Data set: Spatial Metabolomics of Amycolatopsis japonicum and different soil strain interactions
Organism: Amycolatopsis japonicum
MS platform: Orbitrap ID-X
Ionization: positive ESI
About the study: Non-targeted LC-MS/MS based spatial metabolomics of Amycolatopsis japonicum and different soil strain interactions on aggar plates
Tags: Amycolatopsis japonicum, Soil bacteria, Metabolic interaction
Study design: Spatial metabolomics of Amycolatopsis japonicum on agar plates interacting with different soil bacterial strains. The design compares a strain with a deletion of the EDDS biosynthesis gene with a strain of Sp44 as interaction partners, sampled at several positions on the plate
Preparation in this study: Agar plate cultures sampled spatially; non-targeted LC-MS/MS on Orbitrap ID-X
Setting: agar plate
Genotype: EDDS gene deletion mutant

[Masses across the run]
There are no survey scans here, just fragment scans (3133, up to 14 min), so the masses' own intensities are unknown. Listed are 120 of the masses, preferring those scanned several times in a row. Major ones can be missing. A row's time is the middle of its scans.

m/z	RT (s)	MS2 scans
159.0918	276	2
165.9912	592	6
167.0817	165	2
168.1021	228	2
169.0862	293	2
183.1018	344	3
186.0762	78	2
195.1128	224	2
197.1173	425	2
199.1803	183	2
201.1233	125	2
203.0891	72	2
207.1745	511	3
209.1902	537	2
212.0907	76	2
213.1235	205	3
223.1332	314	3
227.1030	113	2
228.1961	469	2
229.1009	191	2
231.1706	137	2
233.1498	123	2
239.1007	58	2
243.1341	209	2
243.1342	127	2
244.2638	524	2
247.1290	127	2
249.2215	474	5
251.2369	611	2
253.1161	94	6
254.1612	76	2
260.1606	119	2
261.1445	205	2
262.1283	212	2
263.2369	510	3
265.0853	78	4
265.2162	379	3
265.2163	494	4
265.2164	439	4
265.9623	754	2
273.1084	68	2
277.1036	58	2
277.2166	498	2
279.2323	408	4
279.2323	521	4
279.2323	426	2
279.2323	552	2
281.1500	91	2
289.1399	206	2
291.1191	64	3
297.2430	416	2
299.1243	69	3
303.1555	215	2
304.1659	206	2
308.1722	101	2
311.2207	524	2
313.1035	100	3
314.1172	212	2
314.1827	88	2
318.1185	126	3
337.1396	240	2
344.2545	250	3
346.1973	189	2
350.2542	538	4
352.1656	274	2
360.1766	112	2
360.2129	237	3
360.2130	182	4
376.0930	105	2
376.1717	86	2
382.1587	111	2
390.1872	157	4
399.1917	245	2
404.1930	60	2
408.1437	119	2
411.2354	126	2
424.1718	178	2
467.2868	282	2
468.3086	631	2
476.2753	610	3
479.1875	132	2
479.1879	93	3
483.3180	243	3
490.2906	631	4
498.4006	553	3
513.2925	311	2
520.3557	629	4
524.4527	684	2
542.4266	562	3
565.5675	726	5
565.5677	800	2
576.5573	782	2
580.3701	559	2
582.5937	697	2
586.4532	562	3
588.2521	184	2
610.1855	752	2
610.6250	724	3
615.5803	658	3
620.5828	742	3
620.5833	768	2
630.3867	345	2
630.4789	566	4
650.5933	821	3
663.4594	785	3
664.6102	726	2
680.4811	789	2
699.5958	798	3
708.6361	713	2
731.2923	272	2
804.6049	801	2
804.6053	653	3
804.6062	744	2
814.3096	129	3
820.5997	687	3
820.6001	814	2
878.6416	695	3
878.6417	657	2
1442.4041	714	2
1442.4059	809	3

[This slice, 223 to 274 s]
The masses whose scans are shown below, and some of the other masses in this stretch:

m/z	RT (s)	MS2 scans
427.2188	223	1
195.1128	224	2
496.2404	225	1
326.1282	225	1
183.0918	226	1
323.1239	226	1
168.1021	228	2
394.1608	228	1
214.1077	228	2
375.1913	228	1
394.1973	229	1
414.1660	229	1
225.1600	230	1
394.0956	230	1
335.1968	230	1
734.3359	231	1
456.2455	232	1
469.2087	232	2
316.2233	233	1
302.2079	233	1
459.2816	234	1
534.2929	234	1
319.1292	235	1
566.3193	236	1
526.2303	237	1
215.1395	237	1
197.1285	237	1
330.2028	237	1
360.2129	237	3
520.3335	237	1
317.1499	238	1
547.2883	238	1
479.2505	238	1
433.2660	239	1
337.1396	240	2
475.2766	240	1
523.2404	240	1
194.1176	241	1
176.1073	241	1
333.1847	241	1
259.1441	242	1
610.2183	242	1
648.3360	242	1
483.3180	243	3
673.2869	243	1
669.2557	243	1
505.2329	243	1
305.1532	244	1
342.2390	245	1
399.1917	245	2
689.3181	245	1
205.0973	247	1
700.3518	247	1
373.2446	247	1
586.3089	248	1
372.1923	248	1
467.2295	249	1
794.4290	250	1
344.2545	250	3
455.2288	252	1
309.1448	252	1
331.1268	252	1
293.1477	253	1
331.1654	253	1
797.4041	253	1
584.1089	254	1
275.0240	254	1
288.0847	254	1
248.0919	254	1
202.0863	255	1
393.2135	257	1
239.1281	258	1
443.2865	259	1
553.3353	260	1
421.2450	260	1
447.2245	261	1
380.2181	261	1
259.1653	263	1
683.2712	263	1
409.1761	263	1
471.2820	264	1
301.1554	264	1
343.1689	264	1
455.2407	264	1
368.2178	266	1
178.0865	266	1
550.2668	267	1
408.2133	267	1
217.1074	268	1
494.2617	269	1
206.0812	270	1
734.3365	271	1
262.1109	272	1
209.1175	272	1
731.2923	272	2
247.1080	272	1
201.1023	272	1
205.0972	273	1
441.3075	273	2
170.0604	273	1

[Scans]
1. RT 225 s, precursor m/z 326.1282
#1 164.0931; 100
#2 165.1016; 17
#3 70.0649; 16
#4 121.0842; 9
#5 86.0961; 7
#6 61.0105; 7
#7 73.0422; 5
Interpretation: Candidate ion formulas, none certain: C13H20N5O3S+ 0.55. Top candidate: [M+H]+ of C13H19N5O3S. Under C13H20N5O3S+: assigned ions: 165.1016 C9H13N2O+, 164.0931 C7H10N5+, 86.0961 C5H12N+, 70.0649 C4H8N+, 61.0105 C2H5S+. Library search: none.

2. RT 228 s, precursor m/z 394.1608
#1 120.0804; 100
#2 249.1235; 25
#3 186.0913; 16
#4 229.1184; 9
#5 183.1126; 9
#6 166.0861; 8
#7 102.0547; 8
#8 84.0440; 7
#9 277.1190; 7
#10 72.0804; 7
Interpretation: Likely formula C18H23N3O7 ([M+H]+, ion C18H24N3O7+).
Peaks: 72.0804: C4H10N+; 84.0440: C4H6NO+; 102.0547: C4H8NO2+; 120.0804: C8H10N+; 166.0861: C9H12NO2+; 183.1126: C9H15N2O2+; 186.0913: C12H12NO+; 229.1184: C10H17N2O4+; 249.1235: C13H17N2O3+; 277.1190: C14H17N2O4+

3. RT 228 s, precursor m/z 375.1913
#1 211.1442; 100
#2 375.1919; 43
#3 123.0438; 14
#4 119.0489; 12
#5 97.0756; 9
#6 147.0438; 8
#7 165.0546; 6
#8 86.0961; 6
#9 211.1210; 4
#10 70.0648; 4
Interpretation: Tentative composition C20H27N2O5+. This ion alone may not settle the call.
Peaks: 86.0961: C5H12N+; 97.0756: C5H9N2+; 119.0489: C8H7O+; 123.0438: C7H7O2+; 147.0438: C9H7O2+; 165.0546: C9H9O3+; 211.1442: C11H19N2O2+; 375.1919: C20H27N2O5+ precursor

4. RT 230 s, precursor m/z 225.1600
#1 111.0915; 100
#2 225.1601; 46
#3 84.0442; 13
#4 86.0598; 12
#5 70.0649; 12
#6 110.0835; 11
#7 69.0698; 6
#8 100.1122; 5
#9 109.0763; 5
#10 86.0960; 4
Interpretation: The ion is C12H21N2O2+.
Peaks: 69.0698: C5H9+; 70.0649: C4H8N+; 84.0442: C4H6NO+; 86.0598: C4H8NO+; 86.0960: C5H12N+; 100.1122: C6H14N+; 109.0763: C6H9N2+; 111.0915: C6H11N2+; 225.1601: C12H21N2O2+ precursor

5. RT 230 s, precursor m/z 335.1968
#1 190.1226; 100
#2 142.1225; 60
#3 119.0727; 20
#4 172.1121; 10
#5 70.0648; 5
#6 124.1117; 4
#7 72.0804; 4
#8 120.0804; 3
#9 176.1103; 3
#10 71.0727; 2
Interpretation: Likely formula C18H26N2O4 ([M+H]+, ion C18H27N2O4+). Likely class: Carboxylic acids and derivatives.
Structure candidates for C18H26N2O4 [M+H]+, most likely first: CC(=O)C(C)NC(Cc1ccccc1)C(=O)NC(C(=O)O)C(C)C (in silico): 0.14; none of these: 0.86
Peaks: 70.0648: C4H8N+; 119.0727: C8H9N+•; 124.1117: C8H14N+; 142.1225: C8H16NO+; 172.1121: C12H14N+; 190.1226: C12H16NO+

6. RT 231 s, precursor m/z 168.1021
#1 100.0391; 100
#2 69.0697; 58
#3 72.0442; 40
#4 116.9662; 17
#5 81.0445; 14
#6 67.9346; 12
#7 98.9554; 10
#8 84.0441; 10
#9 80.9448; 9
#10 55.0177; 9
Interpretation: The ion is C9H14NO2+. Possibly formed in the source.
Peaks: 55.0177: C3H3O+; 69.0697: C5H9+ (loss of C4H5NO2); 72.0442: C3H6NO+ (loss of C6H8O); 84.0441: C4H6NO+ (loss of C5H8O); 100.0391: C4H6NO2+ (loss of C5H8)

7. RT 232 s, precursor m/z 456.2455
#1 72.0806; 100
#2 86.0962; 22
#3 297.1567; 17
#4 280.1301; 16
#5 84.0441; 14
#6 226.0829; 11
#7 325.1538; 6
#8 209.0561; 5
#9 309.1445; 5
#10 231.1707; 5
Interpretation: The ion is C20H34N5O7+.
Peaks: 72.0806: C4H10N+; 84.0441: C4H6NO+; 86.0962: C5H12N+; 209.0561: C9H9N2O4+; 226.0829: C9H12N3O4+; 231.1707: C11H23N2O3+; 280.1301: C15H20O5+•; 297.1567: C15H23NO5+•; 309.1445: C15H21N2O5+; 325.1538: C19H21N2O3+

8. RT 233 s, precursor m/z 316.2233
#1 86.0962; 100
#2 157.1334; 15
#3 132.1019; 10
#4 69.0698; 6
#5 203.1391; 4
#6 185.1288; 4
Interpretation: Likely formula C15H29N3O4 ([M+H]+, ion C15H30N3O4+).
Structure candidates for C15H29N3O4 [M+H]+, most likely first: Leu-Ala-Leu, CC(C)CC(N)C(=O)NC(C)C(=O)NC(CC(C)C)C(=O)O: 0.13; none of these: 0.87
Peaks: 69.0698: C5H9+; 86.0962: C5H12N+; 132.1019: C6H14NO2+; 157.1334: C8H17N2O+; 203.1391: C9H19N2O3+

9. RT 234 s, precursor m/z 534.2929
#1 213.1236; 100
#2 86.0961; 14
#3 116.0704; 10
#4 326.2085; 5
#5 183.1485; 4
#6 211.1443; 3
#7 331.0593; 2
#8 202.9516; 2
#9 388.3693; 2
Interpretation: Likely formula C26H39N5O7 ([M+H]+, ion C26H40N5O7+).
Peaks: 86.0961: C5H12N+; 116.0704: C5H10NO2+; 213.1236: C10H17N2O3+

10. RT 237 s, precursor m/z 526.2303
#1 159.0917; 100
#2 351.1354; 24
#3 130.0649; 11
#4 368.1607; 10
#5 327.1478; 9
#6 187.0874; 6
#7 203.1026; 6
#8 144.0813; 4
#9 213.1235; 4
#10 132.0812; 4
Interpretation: Likely formula C26H31N5O7 ([M+H]+, ion C26H32N5O7+). Likely class: Polypeptides.
Structure candidates for C26H31N5O7 [M+H]+, most likely first: CC(O)C(NC(=O)CN)C(=O)NC(Cc1c[nH]c2ccccc12)C(=O)NC(Cc1ccc(O)cc1)C(=O)O (in silico): 0.19; none of these: 0.81
Peaks: 130.0649: C9H8N+; 144.0813: C10H10N+; 159.0917: C10H11N2+; 203.1026: C8H15N2O4+; 351.1354: C23H17N3O+•; 368.1607: C20H22N3O4+

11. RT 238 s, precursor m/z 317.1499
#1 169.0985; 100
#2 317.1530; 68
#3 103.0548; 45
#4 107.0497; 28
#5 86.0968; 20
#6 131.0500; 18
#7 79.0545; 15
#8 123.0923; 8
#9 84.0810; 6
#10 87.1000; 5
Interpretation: By mass alone: 86.0968 C5H12N+, 84.0810 C5H10N+, 79.0545 C6H7+. Commonly read as 86.0968 (leucine or isoleucine immonium), though other structures fit. No confident formula. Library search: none.

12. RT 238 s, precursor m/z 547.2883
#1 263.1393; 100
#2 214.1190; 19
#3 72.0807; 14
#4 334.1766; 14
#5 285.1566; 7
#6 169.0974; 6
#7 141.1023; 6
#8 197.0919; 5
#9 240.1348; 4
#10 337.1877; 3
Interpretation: Likely formula C26H38N6O7 ([M+H]+, ion C26H39N6O7+). Likely class: Polypeptides.
Structure candidates for C26H38N6O7 [M+H]+, most likely first: CC(NC(=O)C(CC(N)=O)NC(=O)C(N)C(C)C)C(=O)N1CCCC1C(=O)NC(Cc1ccccc1)C(=O)O (in silico): 0.16; none of these: 0.84
Peaks: 72.0807: C4H10N+; 141.1023: C7H13N2O+; 169.0974: C8H13N2O2+; 197.0919: C9H13N2O3+; 214.1190: C9H16N3O3+; 263.1393: C14H19N2O3+; 334.1766: C17H24N3O4+

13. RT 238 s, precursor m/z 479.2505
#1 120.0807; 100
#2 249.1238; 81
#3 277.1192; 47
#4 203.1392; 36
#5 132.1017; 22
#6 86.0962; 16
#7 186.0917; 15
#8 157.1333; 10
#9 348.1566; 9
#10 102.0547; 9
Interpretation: Likely formula C23H34N4O7 ([M+H]+, ion C23H35N4O7+).
Peaks: 86.0962: C5H12N+; 102.0547: C4H8NO2+; 120.0807: C8H10N+; 132.1017: C6H14NO2+; 157.1333: C8H17N2O+; 186.0917: C12H12NO+; 203.1392: C9H19N2O3+; 249.1238: C13H17N2O3+

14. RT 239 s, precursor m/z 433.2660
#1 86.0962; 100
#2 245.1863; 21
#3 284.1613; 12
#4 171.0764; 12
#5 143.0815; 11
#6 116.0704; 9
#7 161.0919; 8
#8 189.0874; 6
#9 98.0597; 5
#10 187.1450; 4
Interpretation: Likely formula C19H36N4O7 ([M+H]+, ion C19H37N4O7+).
Peaks: 86.0962: C5H12N+; 98.0597: C5H8NO+; 116.0704: C5H10NO2+; 143.0815: C6H11N2O2+; 161.0919: C6H13N2O3+; 171.0764: C7H11N2O3+; 189.0874: C7H13N2O4+; 245.1863: C12H25N2O3+

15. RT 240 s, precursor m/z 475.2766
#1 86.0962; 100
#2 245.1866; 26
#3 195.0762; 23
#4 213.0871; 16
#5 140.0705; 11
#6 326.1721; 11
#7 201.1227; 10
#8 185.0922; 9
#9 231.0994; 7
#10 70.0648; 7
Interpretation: Likely formula C21H38N4O8 ([M+H]+, ion C21H39N4O8+). Likely class: Polypeptides.
Peaks: 70.0648: C4H8N+; 86.0962: C5H12N+; 140.0705: C7H10NO2+; 185.0922: C8H13N2O3+; 195.0762: C9H11N2O3+; 201.1227: C9H17N2O3+; 213.0871: C9H13N2O4+; 245.1866: C12H25N2O3+; 326.1721: C17H26O6+•

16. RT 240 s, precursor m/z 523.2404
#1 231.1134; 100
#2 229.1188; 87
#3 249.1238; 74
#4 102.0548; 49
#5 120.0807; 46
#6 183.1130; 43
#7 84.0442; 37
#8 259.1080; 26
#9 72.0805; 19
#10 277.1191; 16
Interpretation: Likely formula C24H34N4O9 ([M+H]+, ion C24H35N4O9+). Likely class: Polypeptides.
Structure candidates for C24H34N4O9 [M+H]+, most likely first: CC(C)C(NC(=O)C(CCC(=O)O)NC(=O)C(Cc1ccccc1)NC(=O)C(N)CCC(=O)O)C(=O)O (in silico): 0.22; none of these: 0.78
Peaks: 72.0805: C4H10N+; 84.0442: C4H6NO+; 102.0548: C4H8NO2+; 120.0807: C8H10N+; 183.1130: C9H15N2O2+; 229.1188: C10H17N2O4+; 231.1134: C13H15N2O2+; 249.1238: C13H17N2O3+; 259.1080: C14H15N2O3+

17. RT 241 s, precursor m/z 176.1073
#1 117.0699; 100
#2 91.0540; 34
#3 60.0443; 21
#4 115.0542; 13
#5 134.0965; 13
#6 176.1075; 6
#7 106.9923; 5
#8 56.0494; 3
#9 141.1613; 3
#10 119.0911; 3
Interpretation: The ion is C11H14NO+.
Structure candidates for C11H13NO [M+H]+, most likely first: 4-benzyl-2-methyl-4,5-dihydro-1,3-oxazole, CC1=NC(Cc2ccccc2)CO1: 0.13; none of these: 0.87
Peaks: 60.0443: C2H6NO+; 91.0540: C7H7+ (loss of C4H7NO); 115.0542: C9H7+ (loss of C2H7NO); 117.0699: C9H9+ (loss of C2H5NO); 134.0965: C9H12N+ (loss of C2H2O); 176.1075: C11H14NO+ precursor

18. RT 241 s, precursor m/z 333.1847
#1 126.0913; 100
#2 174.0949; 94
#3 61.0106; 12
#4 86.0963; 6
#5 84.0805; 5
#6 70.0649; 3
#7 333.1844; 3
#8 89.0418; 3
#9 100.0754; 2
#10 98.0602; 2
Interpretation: Likely formula C15H28N2O4S ([M+H]+, ion C15H29N2O4S+). Likely class: Carboxylic acids and derivatives.
Peaks: 61.0106: C2H5S+; 84.0805: C5H10N+; 86.0963: C5H12N+; 126.0913: C7H12NO+; 174.0949: C8H16NOS+; 333.1844: C15H29N2O4S+ precursor

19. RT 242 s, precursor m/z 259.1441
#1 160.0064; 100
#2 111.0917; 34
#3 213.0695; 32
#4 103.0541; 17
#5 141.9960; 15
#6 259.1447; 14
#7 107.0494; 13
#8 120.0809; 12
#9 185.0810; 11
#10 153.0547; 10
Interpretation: By mass alone: 120.0809 C8H10N+, 111.0917 C6H11N2+, 107.0494 C7H7O+, 103.0541 C8H7+. No confident formula. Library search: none.

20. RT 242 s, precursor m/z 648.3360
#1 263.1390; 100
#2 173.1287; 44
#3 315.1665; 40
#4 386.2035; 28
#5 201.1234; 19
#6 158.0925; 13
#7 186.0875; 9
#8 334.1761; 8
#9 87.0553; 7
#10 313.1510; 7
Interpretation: Likely formula C30H45N7O9 ([M+H]+, ion C30H46N7O9+). Likely class: Carboxylic acids and derivatives.
Structure candidates for C30H45N7O9 [M+H]+, most likely first: CC(NC(=O)C(CC(N)=O)NC(=O)C(NC(=O)C(N)C(C)O)C(C)C)C(=O)N1CCCC1C(=O)NC(Cc1ccccc1)C(=O)O (in silico): 0.12; none of these: 0.88
Peaks: 87.0553: C3H7N2O+; 158.0925: C6H12N3O2+; 173.1287: C8H17N2O2+; 186.0875: C7H12N3O3+; 201.1234: C9H17N2O3+; 263.1390: C14H19N2O3+; 313.1510: C13H21N4O5+; 315.1665: C13H23N4O5+; 386.2035: C16H28N5O6+

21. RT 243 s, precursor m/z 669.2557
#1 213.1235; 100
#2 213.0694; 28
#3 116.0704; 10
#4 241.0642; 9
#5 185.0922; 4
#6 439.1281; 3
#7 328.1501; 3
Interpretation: Likely formula C28H40N6O11S ([M+H]+, ion C28H41N6O11S+).
Peaks: 116.0704: C5H10NO2+; 185.0922: C8H13N2O3+; 213.1235: C10H17N2O3+

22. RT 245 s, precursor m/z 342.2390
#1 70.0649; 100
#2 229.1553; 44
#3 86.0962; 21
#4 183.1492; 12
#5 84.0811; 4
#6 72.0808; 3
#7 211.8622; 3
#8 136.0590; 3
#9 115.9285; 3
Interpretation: [M+H]+ of C17H31N3O4: diprotin A, CCC(C)C(N)C(=O)N1CCCC1C(=O)NC(C(=O)O)C(C)CC, or an isomer much like it. Likely class: Carboxylic acids and derivatives.
Structure candidates for C17H31N3O4 [M+H]+, most likely first: diprotin A, CCC(C)C(N)C(=O)N1CCCC1C(=O)NC(C(=O)O)C(C)CC: 0.15; Leu-Pro-Ile, CCC(C)C(NC(=O)C1CCCN1C(=O)C(N)CC(C)C)C(=O)O: 0.04; Ile-Pro-Leu, CCC(C)C(N)C(=O)N1CCCC1C(=O)NC(CC(C)C)C(=O)O: 0.04; none of these: 0.77
Peaks: 70.0649: C4H8N+; 84.0811: C5H10N+; 86.0962: C5H12N+; 183.1492: C10H19N2O+; 229.1553: C11H21N2O3+

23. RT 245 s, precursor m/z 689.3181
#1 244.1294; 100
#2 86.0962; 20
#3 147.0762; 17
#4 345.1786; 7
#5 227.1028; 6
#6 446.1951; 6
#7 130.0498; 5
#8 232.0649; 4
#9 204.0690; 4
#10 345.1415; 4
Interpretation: By mass alone: 147.0762 C5H11N2O3+, 130.0498 C5H8NO3+, 86.0962 C5H12N+. Commonly read as 86.0962 (leucine or isoleucine immonium), though other structures fit. No confident formula. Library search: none.

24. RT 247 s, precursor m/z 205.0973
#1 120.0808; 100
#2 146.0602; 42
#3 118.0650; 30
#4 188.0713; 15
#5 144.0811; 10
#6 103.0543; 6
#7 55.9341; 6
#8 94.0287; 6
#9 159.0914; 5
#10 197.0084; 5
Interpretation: The ion is C11H13N2O2+.
Peaks: 94.0287: C5H4NO+; 103.0543: C8H7+; 118.0650: C8H8N+ (loss of C3H5NO2); 120.0808: C8H10N+ (loss of C3H3NO2); 144.0811: C10H10N+ (loss of CH3NO2); 146.0602: C9H8NO+ (loss of C2H5NO); 159.0914: C10H11N2+ (loss of CH2O2); 188.0713: C11H10NO2+ (loss of NH3)

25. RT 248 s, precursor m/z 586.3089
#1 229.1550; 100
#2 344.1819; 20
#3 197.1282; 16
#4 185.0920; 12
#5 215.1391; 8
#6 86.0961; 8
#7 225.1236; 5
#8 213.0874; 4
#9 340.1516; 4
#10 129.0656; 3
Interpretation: Likely formula C26H43N5O10 ([M+H]+, ion C26H44N5O10+). Likely class: Polypeptides.
Peaks: 86.0961: C5H12N+; 185.0920: C8H13N2O3+; 197.1282: C10H17N2O2+; 213.0874: C9H13N2O4+; 215.1391: C10H19N2O3+; 225.1236: C11H17N2O3+; 229.1550: C11H21N2O3+; 344.1819: C15H26N3O6+

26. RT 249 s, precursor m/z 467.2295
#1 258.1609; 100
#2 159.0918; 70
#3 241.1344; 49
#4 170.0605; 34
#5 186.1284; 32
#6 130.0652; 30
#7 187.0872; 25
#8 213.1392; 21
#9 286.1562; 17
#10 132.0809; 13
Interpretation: Likely formula C25H30N4O5 ([M+H]+, ion C25H31N4O5+). Likely class: Polypeptides.
Structure candidates for C25H30N4O5 [M+H]+, most likely first: CC(C)C(NC(=O)C(N)Cc1c[nH]c2ccccc12)C(=O)NC(Cc1ccc(O)cc1)C(=O)O: 0.44; CC(C)C(N)C(=O)NC(Cc1c[nH]c2ccccc12)C(=O)NC(Cc1ccc(O)cc1)C(=O)O: 0.33; none of these: 0.23
Peaks: 130.0652: C9H8N+; 132.0809: C9H10N+; 159.0918: C10H11N2+; 170.0605: C11H8NO+; 186.1284: C13H16N+; 187.0872: C11H11N2O+; 213.1392: C14H17N2+; 258.1609: C17H22O2+•; 286.1562: C18H22O3+•

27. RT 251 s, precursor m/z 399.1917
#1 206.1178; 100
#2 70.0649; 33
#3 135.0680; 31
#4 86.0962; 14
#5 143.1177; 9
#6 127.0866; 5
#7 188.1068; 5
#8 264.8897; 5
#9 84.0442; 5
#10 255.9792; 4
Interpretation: Likely formula C22H26N2O5 ([M+H]+, ion C22H27N2O5+).
Peaks: 70.0649: C4H8N+; 84.0442: C4H6NO+; 86.0962: C5H12N+; 127.0866: C6H11N2O+; 135.0680: C8H9NO+•; 143.1177: C7H15N2O+; 188.1068: C12H14NO+; 206.1178: C12H16NO2+

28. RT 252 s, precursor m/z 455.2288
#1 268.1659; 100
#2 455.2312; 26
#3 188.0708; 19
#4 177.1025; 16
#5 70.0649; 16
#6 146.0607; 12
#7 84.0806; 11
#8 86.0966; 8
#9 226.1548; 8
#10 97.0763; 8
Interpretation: Tentative composition C24H31N4O5+.
Peaks: 70.0649: C4H8N+; 84.0806: C5H10N+; 86.0966: C5H12N+; 97.0763: C5H9N2+; 146.0607: C9H8NO+; 177.1025: C10H13N2O+; 188.0708: C11H10NO2+; 226.1548: C11H20N3O2+; 268.1659: C13H22N3O3+; 455.2312: C24H31N4O5+ precursor

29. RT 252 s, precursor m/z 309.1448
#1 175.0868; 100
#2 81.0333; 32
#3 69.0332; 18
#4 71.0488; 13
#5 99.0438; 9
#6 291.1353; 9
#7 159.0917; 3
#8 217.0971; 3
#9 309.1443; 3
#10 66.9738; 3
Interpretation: Likely formula C15H20N2O5 ([M+H]+, ion C15H21N2O5+). Likely class: Diazanaphthalenes.
Structure candidates for C15H20N2O5 [M+H]+, most likely first: Cc1cc2ncc(=O)n(CC(O)C(O)C(O)CO)c2cc1C: 0.44; none of these: 0.56
Peaks: 69.0332: C4H5O+; 71.0488: C4H7O+; 81.0333: C5H5O+; 99.0438: C5H7O2+; 175.0868: C10H11N2O+; 309.1443: C15H21N2O5+ precursor

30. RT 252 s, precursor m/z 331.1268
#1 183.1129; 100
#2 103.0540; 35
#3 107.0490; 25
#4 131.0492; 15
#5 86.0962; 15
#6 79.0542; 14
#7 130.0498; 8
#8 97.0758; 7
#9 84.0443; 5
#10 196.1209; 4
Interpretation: Appears at about the same time as scan 29, and together they fit one molecule, C15H20N2O5, as [M+H]+ there and [M+Na]+ here. That would make the ion C15H20N2NaO5+.
Peaks: 79.0542: C6H7+; 84.0443: C4H6NO+; 86.0962: C5H12N+; 97.0758: C5H9N2+; 103.0540: C8H7+; 107.0490: C7H7O+; 130.0498: C5H8NO3+; 131.0492: C9H7O+; 183.1129: C9H15N2O2+

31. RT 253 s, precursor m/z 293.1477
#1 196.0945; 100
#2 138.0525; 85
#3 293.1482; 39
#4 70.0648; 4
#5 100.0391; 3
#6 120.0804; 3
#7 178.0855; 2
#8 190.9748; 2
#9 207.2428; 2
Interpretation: Likely formula C13H22N2O4 ([M+Na]+, ion C13H22N2NaO4+). Likely class: Carboxylic acids and derivatives.
Structure candidates for C13H22N2O4 [M+Na]+, most likely first: CC(=O)NC(CC(C)C)C(=O)N1CCCC1C(=O)O: 0.07; CCC(C)C(NC(C)=O)C(=O)N1CCCC1C(=O)O (in silico): 0.04; none of these: 0.89
Peaks: 70.0648: C4H8N+; 138.0525: C5H9NNaO2+; 196.0945: C8H15NNaO3+ (loss of C5H7NO); 293.1482: C13H22N2NaO4+ precursor

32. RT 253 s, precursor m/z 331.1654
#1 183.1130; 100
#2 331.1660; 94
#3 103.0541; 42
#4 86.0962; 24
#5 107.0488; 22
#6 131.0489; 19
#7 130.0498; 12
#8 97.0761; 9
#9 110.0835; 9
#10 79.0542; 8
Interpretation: The ion is C18H23N2O4+.
Structure candidates for C18H22N2O4 [M+H]+, most likely first: CC(=N)N1C2CC(OC(=O)C(CO)c3ccccc3)CC1C1OC12: 0.12; none of these: 0.88
Peaks: 79.0542: C6H7+; 86.0962: C5H12N+; 97.0761: C5H9N2+; 103.0541: C8H7+; 107.0488: C7H7O+; 130.0498: C5H8NO3+; 131.0489: C9H7O+; 183.1130: C9H15N2O2+; 331.1660: C18H23N2O4+ precursor

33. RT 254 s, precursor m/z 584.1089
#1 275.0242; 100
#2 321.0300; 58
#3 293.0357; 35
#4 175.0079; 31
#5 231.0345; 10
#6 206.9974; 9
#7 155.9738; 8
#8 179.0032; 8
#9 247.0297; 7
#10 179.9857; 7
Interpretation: Candidate ion formulas, none certain: C28H21F3N3O6S+ 0.25. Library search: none.

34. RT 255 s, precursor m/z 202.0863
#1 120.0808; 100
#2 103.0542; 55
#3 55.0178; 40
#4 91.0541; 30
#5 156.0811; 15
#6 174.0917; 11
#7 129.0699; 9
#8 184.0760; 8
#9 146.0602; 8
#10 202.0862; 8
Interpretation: The ion is C12H12NO2+.
Peaks: 55.0178: C3H3O+; 91.0541: C7H7+; 103.0542: C8H7+ (loss of C4H5NO2); 120.0808: C8H10N+ (loss of C4H2O2); 129.0699: C10H9+ (loss of C2H3NO2); 146.0602: C9H8NO+ (loss of C3H4O); 156.0811: C11H10N+ (loss of CH2O2); 174.0917: C11H12NO+ (loss of CO); 184.0760: C12H10NO+ (loss of H2O); 202.0862: C12H12NO2+ precursor

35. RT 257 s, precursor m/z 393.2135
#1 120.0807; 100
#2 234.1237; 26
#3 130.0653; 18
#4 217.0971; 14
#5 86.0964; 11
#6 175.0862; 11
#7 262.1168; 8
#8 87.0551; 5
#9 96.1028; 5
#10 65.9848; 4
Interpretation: [M+H]+ of C19H28N4O5; a weak lead is Asn-Phe-Leu, CC(C)CC(NC(=O)C(Cc1ccccc1)NC(=O)C(N)CC(N)=O)C(=O)O or something close to it. Likely class: Polypeptides.
Structure candidates for C19H28N4O5 [M+H]+, most likely first: Asn-Phe-Leu, CC(C)CC(NC(=O)C(Cc1ccccc1)NC(=O)C(N)CC(N)=O)C(=O)O: 0.32; Asn-Phe-Ile, CCC(C)C(NC(=O)C(Cc1ccccc1)NC(=O)C(N)CC(N)=O)C(=O)O: 0.09; none of these: 0.59
Peaks: 86.0964: C5H12N+; 87.0551: C3H7N2O+; 120.0807: C8H10N+; 130.0653: C9H8N+; 175.0862: C10H11N2O+; 217.0971: C12H13N2O2+; 234.1237: C12H16N3O2+

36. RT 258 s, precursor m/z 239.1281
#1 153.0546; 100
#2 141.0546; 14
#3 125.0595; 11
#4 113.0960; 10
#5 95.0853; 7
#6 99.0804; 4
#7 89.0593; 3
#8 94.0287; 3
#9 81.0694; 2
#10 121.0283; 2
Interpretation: Likely formula C13H18O4 ([M+H]+, ion C13H19O4+).
Peaks: 95.0853: C7H11+; 113.0960: C7H13O+; 125.0595: C7H9O2+; 141.0546: C7H9O3+ (loss of C6H10O); 153.0546: C8H9O3+ (loss of C5H10O)

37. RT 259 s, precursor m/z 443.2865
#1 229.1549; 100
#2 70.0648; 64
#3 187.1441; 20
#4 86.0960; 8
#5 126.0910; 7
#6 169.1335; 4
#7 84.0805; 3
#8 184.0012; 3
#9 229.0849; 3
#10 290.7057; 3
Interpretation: Likely formula C21H38N4O6 ([M+H]+, ion C21H39N4O6+).
Peaks: 70.0648: C4H8N+; 86.0960: C5H12N+; 126.0910: C7H12NO+; 187.1441: C9H19N2O2+; 229.1549: C11H21N2O3+

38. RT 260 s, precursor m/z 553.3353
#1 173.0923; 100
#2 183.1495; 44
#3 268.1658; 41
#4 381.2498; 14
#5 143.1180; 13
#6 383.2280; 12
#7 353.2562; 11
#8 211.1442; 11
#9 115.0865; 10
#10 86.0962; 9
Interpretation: Likely formula C26H44N6O7 ([M+H]+, ion C26H45N6O7+). Likely class: Polypeptides.
Peaks: 86.0962: C5H12N+; 115.0865: C5H11N2O+; 143.1180: C7H15N2O+; 173.0923: C7H13N2O3+; 183.1495: C10H19N2O+; 211.1442: C11H19N2O2+; 268.1658: C13H22N3O3+; 381.2498: C19H33N4O4+; 383.2280: C18H31N4O5+

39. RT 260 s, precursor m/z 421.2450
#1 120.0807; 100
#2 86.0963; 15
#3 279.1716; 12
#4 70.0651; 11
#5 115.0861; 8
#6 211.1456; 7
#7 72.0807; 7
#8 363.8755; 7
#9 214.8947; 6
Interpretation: Tentative composition C21H33N4O5+.
Peaks: 70.0651: C4H8N+; 72.0807: C4H10N+; 86.0963: C5H12N+; 115.0861: C5H11N2O+; 120.0807: C8H10N+

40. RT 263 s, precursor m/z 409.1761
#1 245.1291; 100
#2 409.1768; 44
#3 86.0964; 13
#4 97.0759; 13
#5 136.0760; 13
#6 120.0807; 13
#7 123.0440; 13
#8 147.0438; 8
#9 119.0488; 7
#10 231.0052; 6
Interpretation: Tentative composition C23H25N2O5+.
Peaks: 86.0964: C5H12N+; 97.0759: C5H9N2+; 119.0488: C8H7O+; 120.0807: C8H10N+; 123.0440: C7H7O2+; 136.0760: C8H10NO+; 147.0438: C9H7O2+; 245.1291: C14H17N2O2+; 409.1768: C23H25N2O5+ precursor

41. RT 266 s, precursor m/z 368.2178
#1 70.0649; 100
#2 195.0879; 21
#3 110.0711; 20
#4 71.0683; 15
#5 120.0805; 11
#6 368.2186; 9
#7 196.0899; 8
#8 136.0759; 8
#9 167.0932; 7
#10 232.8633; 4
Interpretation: Tentative composition C18H30N3O5+. This ion alone may not settle the call.
Peaks: 70.0649: C4H8N+; 110.0711: C5H8N3+; 120.0805: C8H10N+; 136.0759: C8H10NO+; 195.0879: C10H13NO3+•; 368.2186: C18H30N3O5+ precursor

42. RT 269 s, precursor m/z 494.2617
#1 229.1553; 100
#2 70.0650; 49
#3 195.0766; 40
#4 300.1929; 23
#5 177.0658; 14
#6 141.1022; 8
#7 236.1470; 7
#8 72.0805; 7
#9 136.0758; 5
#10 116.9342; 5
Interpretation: By mass alone: 141.1022 C7H13N2O+, 136.0758 C8H10NO+, 72.0805 C4H10N+, 70.0650 C4H8N+. Commonly read as 70.0650 (proline immonium), though other structures fit. No confident formula. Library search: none.

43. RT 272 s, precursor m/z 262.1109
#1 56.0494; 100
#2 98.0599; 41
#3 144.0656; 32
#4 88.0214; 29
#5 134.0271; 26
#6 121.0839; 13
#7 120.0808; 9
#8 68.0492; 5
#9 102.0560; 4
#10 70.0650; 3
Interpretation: Likely formula C11H19NO4S ([M+H]+, ion C11H20NO4S+). Likely class: Carboxylic acids and derivatives.
Structure candidates for C11H19NO4S [M+H]+, most likely first: 2-acetamido-4-(oxolan-2-ylmethylsulfanyl)butanoic acid, CC(=O)NC(CCSCC1CCCO1)C(=O)O: 0.18; none of these: 0.82
Peaks: 56.0494: C3H6N+; 68.0492: C4H6N+; 88.0214: C3H6NS+; 98.0599: C5H8NO+; 120.0808: C8H10N+; 134.0271: C4H8NO2S+; 144.0656: C6H10NO3+

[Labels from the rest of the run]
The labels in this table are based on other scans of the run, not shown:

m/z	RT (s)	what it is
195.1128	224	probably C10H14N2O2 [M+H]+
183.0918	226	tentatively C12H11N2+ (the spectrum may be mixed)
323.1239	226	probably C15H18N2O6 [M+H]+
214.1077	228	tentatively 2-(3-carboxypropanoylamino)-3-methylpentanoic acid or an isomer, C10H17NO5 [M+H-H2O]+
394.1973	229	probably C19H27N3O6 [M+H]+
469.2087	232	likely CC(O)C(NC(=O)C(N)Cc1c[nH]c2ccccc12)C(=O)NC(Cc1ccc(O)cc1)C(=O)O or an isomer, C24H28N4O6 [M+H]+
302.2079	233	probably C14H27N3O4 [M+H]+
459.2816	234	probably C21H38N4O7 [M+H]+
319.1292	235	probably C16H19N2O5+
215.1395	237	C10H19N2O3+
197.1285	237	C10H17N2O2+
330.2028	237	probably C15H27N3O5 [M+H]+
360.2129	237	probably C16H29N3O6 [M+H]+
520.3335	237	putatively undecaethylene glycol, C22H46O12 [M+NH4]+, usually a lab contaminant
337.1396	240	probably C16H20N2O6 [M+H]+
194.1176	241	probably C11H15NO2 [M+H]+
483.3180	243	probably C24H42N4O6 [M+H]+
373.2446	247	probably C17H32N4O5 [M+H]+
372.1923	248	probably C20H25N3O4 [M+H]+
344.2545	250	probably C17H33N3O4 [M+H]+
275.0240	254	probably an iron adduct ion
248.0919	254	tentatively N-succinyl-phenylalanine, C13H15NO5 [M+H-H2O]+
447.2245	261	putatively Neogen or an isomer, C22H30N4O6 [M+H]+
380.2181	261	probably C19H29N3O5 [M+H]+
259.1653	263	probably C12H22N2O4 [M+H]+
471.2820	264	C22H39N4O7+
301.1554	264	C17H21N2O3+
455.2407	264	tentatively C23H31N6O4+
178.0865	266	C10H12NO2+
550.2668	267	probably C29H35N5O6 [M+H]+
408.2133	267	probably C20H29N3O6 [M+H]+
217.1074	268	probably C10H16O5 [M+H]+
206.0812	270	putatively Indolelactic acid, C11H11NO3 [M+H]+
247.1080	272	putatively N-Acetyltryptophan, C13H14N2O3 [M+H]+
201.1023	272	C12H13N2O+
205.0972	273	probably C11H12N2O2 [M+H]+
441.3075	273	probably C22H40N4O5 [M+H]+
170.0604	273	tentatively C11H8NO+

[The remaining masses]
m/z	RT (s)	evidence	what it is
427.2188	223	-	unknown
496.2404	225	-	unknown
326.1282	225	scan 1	unknown
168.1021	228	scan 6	C9H14NO2+
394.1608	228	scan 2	probably C18H23N3O7 [M+H]+
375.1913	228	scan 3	tentatively C20H27N2O5+
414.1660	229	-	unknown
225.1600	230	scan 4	C12H21N2O2+
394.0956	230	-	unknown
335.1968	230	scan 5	probably C18H26N2O4 [M+H]+
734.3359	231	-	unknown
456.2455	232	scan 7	C20H34N5O7+
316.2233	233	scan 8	probably C15H29N3O4 [M+H]+
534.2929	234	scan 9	probably C26H39N5O7 [M+H]+
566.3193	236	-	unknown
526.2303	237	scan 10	probably C26H31N5O7 [M+H]+
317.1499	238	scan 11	unknown
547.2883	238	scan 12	probably C26H38N6O7 [M+H]+
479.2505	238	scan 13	probably C23H34N4O7 [M+H]+
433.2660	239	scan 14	probably C19H36N4O7 [M+H]+
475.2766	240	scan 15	probably C21H38N4O8 [M+H]+
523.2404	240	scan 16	probably C24H34N4O9 [M+H]+
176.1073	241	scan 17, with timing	probably [M+H-H2O]+ of the molecule that gives 194.1176 (C11H15NO2)
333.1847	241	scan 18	probably C15H28N2O4S [M+H]+
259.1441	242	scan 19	unknown
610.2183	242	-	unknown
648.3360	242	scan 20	probably C30H45N7O9 [M+H]+
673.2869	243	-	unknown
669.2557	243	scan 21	probably C28H40N6O11S [M+H]+
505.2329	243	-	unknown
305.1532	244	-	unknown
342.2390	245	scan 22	diprotin A or an isomer, C17H31N3O4 [M+H]+
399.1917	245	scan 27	probably C22H26N2O5 [M+H]+
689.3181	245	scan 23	unknown
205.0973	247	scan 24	C11H13N2O2+
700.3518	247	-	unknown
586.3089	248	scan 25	probably C26H43N5O10 [M+H]+
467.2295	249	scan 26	probably C25H30N4O5 [M+H]+
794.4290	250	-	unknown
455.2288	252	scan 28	tentatively C24H31N4O5+
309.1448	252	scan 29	probably C15H20N2O5 [M+H]+
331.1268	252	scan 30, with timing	probably [M+Na]+ of the molecule that gives 309.1448 (C15H20N2O5)
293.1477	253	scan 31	probably C13H22N2O4 [M+Na]+
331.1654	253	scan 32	C18H23N2O4+
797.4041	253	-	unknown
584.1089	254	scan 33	unknown
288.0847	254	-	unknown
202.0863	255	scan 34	C12H12NO2+
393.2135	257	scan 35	tentatively Asn-Phe-Leu or an isomer, C19H28N4O5 [M+H]+
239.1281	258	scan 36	probably C13H18O4 [M+H]+
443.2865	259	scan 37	probably C21H38N4O6 [M+H]+
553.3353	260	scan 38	probably C26H44N6O7 [M+H]+
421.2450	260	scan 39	tentatively C21H33N4O5+
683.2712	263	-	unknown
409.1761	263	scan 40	tentatively C23H25N2O5+
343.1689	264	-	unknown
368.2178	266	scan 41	tentatively C18H30N3O5+
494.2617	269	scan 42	unknown
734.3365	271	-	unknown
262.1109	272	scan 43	probably C11H19NO4S [M+H]+
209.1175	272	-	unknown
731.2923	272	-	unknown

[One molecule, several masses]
- At 241 s, 2 masses probably come from one molecule, C11H15NO2: 194.1176 [M+H]+ and 176.1073 [M+H-H2O]+.
- At 252 s, 2 masses probably come from one molecule, C15H20N2O5: 309.1448 [M+H]+ and 331.1268 [M+Na]+.